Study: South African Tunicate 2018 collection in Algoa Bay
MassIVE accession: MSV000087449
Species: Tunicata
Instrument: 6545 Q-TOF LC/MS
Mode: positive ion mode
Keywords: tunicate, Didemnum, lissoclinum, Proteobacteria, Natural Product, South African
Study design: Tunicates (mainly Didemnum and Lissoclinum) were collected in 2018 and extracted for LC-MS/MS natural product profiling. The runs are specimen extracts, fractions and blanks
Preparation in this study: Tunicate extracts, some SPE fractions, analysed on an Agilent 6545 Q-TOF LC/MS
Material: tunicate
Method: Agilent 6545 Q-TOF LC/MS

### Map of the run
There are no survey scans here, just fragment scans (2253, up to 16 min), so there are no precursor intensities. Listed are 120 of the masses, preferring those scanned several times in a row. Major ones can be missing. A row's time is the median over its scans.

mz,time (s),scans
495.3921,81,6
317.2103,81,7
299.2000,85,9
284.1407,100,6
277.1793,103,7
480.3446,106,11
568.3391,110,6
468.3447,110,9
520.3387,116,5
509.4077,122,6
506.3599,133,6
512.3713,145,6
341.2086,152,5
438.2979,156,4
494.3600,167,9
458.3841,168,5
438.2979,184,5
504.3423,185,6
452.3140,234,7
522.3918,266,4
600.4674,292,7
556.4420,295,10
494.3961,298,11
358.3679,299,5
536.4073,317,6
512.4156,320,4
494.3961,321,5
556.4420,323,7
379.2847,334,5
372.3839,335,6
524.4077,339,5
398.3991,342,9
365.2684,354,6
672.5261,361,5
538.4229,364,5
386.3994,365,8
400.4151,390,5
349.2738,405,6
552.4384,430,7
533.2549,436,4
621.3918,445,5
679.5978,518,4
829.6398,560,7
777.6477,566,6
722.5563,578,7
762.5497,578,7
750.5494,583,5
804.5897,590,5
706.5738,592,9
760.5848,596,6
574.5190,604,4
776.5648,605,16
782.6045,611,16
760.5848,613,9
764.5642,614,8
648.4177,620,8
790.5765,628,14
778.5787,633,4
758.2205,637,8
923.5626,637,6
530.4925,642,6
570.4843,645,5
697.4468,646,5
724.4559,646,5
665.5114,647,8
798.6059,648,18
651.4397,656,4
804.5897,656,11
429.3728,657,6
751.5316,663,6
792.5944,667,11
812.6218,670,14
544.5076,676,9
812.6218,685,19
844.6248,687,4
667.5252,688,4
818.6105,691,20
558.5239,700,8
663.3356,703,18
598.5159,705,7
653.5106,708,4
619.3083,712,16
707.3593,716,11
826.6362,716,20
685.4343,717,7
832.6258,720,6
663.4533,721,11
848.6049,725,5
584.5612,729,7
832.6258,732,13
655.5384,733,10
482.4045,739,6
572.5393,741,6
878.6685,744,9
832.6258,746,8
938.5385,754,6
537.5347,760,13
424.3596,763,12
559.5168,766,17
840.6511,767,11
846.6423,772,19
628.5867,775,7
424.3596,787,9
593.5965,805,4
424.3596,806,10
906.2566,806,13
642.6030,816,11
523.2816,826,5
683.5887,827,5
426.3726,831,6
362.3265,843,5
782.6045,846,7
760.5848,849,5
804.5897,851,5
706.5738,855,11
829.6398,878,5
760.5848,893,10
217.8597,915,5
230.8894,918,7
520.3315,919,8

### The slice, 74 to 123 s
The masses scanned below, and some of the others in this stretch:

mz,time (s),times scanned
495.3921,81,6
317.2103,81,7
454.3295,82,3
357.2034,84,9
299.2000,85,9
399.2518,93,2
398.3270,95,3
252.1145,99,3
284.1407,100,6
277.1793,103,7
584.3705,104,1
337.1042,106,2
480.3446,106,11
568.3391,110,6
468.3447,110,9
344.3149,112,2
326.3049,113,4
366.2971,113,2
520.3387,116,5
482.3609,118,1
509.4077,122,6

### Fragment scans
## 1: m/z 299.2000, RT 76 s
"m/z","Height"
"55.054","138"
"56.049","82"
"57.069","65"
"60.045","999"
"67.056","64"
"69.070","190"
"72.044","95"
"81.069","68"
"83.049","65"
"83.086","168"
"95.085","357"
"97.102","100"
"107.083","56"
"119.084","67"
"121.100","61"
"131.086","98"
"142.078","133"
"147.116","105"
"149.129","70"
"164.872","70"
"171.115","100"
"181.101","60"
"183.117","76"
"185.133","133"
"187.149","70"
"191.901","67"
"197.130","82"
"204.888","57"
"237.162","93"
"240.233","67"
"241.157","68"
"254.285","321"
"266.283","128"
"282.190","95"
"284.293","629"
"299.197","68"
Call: Tentative composition C20H27O2+. Much of the strong signal is not assigned to this ion.

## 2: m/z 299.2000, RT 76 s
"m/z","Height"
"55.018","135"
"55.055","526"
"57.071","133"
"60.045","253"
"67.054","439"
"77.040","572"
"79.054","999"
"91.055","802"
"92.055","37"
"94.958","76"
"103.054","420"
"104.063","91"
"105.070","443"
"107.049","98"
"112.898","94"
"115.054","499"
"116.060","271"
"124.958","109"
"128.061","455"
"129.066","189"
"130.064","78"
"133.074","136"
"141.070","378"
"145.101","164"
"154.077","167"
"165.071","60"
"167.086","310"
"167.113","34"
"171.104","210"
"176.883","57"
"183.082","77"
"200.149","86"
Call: Likely Norethynodrel, C#CC1(O)CCC2C3CCC4=C(CCC(=O)C4)C3CCC21C (C20H26O2, [M+H]+). Estimated probability 0.77.
Peak formulas, by exact mass: 167.086 C13H11+; 154.077 C12H10+•; 145.101 C11H13+; 141.070 C11H9+; 128.061 C10H8+•; 115.054 C9H7+; 107.049 C7H7O+; 105.070 C8H9+; 103.054 C8H7+; 91.055 C7H7+; 79.054 C6H7+; 67.054 C5H7+; 55.055 C4H7+; 55.018 C3H3O+
Structure candidates for C20H26O2 [M+H]+, most likely first: Norethynodrel, C#CC1(O)CCC2C3CCC4=C(CCC(=O)C4)C3CCC21C 77%; other 23%

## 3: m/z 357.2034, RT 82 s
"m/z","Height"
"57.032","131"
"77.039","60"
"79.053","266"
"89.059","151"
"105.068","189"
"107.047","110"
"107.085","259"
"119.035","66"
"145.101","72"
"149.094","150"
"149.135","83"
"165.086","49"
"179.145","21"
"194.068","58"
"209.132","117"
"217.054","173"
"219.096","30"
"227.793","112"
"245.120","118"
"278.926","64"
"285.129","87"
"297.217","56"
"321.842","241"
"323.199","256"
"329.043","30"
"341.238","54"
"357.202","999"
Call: Tentative composition C20H30NaO4+.

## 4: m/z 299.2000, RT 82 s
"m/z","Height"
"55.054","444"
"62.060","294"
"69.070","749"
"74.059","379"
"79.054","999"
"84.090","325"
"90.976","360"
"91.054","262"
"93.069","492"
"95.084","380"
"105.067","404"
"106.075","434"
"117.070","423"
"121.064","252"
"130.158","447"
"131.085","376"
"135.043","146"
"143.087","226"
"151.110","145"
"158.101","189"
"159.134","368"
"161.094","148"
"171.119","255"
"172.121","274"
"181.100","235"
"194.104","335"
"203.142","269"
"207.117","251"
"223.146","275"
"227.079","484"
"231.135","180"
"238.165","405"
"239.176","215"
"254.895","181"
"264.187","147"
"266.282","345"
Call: Tentative composition C20H27O2+. Much of the strong signal is not assigned to this ion.

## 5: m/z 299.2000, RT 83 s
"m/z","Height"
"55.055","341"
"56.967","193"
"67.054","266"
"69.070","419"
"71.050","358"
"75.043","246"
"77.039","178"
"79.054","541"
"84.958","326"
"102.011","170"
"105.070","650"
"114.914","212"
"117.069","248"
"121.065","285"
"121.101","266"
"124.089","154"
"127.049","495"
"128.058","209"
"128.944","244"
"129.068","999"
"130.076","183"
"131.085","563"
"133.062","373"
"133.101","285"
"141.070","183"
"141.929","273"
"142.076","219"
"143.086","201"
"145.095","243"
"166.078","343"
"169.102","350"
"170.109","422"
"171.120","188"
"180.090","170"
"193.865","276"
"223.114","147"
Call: Ion formula C20H27O2+; adduct and structure open.

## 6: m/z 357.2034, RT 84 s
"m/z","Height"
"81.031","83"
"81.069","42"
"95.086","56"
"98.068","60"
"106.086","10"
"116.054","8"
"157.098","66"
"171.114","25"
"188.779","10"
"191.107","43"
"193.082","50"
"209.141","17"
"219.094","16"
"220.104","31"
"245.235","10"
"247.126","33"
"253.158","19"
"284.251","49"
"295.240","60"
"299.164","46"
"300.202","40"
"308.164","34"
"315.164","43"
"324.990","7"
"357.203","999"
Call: Tentative composition C20H30NaO4+.

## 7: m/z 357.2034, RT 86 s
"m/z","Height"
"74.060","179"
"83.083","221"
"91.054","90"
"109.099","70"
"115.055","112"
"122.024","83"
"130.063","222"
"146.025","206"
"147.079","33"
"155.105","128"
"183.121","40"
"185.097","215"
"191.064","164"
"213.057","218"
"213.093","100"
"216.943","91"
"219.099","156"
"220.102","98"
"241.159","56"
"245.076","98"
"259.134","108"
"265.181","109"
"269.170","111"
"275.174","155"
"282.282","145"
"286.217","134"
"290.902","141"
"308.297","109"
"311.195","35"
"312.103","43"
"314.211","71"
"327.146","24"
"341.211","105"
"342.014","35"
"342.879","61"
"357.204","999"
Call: Tentative composition C20H30NaO4+. This scan alone may not settle the call.

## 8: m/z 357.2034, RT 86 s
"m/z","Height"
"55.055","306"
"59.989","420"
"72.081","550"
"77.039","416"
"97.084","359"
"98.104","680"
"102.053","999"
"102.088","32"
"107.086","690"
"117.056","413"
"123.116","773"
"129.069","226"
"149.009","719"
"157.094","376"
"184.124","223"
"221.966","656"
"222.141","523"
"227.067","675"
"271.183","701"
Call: Tentative composition C20H30NaO4+. This scan alone may not settle the call. Much of the strong signal is not assigned to this ion.

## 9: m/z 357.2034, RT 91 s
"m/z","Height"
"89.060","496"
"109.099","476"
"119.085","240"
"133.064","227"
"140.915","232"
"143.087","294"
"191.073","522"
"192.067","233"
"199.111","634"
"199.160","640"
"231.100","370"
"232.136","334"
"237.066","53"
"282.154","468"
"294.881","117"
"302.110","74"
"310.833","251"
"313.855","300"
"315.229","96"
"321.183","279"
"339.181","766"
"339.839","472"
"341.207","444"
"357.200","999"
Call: Fragments with one fitting formula: 119.085 C9H11+, 89.060 C4H9O2+. Commonly read as 89.060 (polyethylene glycol unit), though other structures fit.

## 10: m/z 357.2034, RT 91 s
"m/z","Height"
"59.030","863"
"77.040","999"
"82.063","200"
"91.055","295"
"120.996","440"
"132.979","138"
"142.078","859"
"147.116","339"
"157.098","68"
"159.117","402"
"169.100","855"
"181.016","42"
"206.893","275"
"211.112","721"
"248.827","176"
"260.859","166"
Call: Tentative composition C20H30NaO4+. This scan alone may not settle the call.

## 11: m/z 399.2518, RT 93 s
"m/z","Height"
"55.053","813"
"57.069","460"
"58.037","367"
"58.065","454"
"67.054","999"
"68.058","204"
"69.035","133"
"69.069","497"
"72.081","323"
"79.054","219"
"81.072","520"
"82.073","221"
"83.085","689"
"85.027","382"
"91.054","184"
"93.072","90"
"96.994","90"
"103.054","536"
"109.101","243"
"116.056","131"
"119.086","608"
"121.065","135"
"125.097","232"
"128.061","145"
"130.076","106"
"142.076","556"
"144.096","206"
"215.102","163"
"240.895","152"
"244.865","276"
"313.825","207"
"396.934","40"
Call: Tentative composition C25H35O4+. Estimated probability 0.58.
Peak formulas, by exact mass: 142.076 C11H10+•; 130.076 C10H10+•; 128.061 C10H8+•; 121.065 C8H9O+; 119.086 C9H11+; 109.101 C8H13+; 103.054 C8H7+; 91.054 C7H7+; 85.027 C4H5O2+; 83.085 C6H11+; 79.054 C6H7+; 69.069 C5H9+; 67.054 C5H7+; 57.069 C4H9+; 55.053 C4H7+

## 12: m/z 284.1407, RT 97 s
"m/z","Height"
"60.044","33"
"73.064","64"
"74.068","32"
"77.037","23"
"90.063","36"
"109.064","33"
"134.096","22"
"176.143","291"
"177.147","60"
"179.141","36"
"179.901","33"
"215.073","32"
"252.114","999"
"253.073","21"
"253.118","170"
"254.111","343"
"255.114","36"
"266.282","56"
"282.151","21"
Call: [M+H]+ of C15H22ClNO2; best candidate, uncertain: Metolachlor, CCc1cccc(C)c1N(C(=O)CCl)C(C)COC. Estimated probability 0.68.
Peak formulas, by exact mass: 252.114 C14H19ClNO+ loss of CH4O; 176.143 C12H18N+; 73.064 C4H9O+
Structure candidates for C15H22ClNO2 [M+H]+, most likely first: Metolachlor, CCc1cccc(C)c1N(C(=O)CCl)C(C)COC 68%; other 32%

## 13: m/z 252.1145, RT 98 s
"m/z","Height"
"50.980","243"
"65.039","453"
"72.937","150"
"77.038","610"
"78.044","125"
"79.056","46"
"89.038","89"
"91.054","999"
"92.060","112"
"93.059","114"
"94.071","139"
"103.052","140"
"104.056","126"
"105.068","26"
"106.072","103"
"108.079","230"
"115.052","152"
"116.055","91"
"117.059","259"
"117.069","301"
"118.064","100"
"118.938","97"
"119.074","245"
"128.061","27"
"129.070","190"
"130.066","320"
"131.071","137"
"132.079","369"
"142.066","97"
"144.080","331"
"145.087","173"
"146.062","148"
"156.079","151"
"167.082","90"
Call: Tentative composition C13H19NO2P+. This scan alone may not settle the call.

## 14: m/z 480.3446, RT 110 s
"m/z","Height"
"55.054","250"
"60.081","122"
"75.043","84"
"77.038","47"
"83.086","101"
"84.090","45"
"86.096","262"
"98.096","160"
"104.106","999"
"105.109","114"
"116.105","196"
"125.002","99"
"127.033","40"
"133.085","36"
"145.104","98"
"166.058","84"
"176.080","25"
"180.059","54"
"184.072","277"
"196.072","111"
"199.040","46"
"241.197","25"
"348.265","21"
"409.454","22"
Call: Ion formula C24H51NO6P+; adduct and structure open. Estimated probability 1.00. Class: Glycerophospholipids.
Peak formulas, by exact mass: 196.072 C6H15NO4P+; 184.072 C5H15NO4P+; 104.106 C5H14NO+; 98.096 C6H12N+; 86.096 C5H12N+; 77.038 C6H5+; 75.043 C3H7O2+; 60.081 C3H10N+; 55.054 C4H7+

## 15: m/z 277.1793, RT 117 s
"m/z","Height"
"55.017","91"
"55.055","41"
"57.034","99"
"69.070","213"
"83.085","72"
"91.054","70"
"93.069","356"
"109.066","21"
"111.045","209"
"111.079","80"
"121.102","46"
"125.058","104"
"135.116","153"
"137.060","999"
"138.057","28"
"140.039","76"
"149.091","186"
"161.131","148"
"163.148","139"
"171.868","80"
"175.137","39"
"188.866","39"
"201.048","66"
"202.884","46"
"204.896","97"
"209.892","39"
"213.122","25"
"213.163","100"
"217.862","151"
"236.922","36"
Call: Ion formula C17H25O3+; adduct and structure open. Estimated probability 0.99.
Peak formulas, by exact mass: 213.163 C16H21+ loss of CH2O2 + H2O; 163.148 C12H19+; 137.060 C8H9O2+; 135.116 C10H15+; 111.079 C7H11O+; 93.069 C7H9+; 91.054 C7H7+; 83.085 C6H11+; 69.070 C5H9+; 55.055 C4H7+; 55.017 C3H3O+

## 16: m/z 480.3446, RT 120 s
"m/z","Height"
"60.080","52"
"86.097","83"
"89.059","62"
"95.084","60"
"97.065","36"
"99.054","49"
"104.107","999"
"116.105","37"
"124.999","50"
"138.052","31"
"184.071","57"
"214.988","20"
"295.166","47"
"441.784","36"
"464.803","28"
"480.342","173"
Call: Likely formula C24H50NO6P ([M+H]+, ion C24H51NO6P+). Estimated probability 0.92.
Peak formulas, by exact mass: 480.342 C24H51NO6P+ precursor; 295.166 C13H28O5P+; 124.999 C2H6O4P+; 104.107 C5H14NO+; 95.084 C7H11+; 86.097 C5H12N+; 60.080 C3H10N+

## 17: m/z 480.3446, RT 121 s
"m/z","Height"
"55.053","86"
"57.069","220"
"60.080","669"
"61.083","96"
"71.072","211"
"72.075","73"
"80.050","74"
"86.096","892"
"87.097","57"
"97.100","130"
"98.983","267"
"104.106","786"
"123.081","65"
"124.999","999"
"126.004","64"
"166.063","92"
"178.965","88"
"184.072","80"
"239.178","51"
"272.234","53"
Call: Ion formula C24H51NO6P+; adduct and structure open. Estimated probability 1.00. Class: Glycerophospholipids.
Peak formulas, by exact mass: 184.072 C5H15NO4P+; 166.063 C5H13NO3P+; 124.999 C2H6O4P+; 123.081 C8H11O+; 104.106 C5H14NO+; 98.983 H4O4P+; 86.096 C5H12N+; 80.050 C5H6N+; 60.080 C3H10N+; 57.069 C4H9+; 55.053 C4H7+

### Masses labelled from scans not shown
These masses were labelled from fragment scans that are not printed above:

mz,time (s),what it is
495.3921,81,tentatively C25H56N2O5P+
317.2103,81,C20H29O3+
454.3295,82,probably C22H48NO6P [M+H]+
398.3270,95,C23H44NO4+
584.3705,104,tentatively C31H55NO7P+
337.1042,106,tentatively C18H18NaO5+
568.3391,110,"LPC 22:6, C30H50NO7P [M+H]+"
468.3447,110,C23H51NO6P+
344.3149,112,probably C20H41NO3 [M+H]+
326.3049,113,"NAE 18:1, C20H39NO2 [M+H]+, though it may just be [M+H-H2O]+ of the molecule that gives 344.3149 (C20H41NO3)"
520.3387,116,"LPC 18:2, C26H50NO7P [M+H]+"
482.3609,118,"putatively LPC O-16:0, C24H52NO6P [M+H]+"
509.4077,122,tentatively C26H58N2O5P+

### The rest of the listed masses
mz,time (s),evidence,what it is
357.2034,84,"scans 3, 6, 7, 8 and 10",tentatively C20H30NaO4+
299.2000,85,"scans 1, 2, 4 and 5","likely Norethynodrel, C20H26O2 [M+H]+"
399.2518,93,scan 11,tentatively C25H35O4+
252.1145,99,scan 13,tentatively C13H19NO2P+
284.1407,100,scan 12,"tentatively Metolachlor, C15H22ClNO2 [M+H]+"
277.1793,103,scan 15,C17H25O3+
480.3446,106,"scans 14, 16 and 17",probably C24H50NO6P [M+H]+
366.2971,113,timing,probably [M+Na]+ of the molecule that gives 344.3149 (C20H41NO3)

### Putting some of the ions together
- At 112 s, 2 masses probably come from one molecule, C20H41NO3: 344.3149 [M+H]+ and 366.2971 [M+Na]+.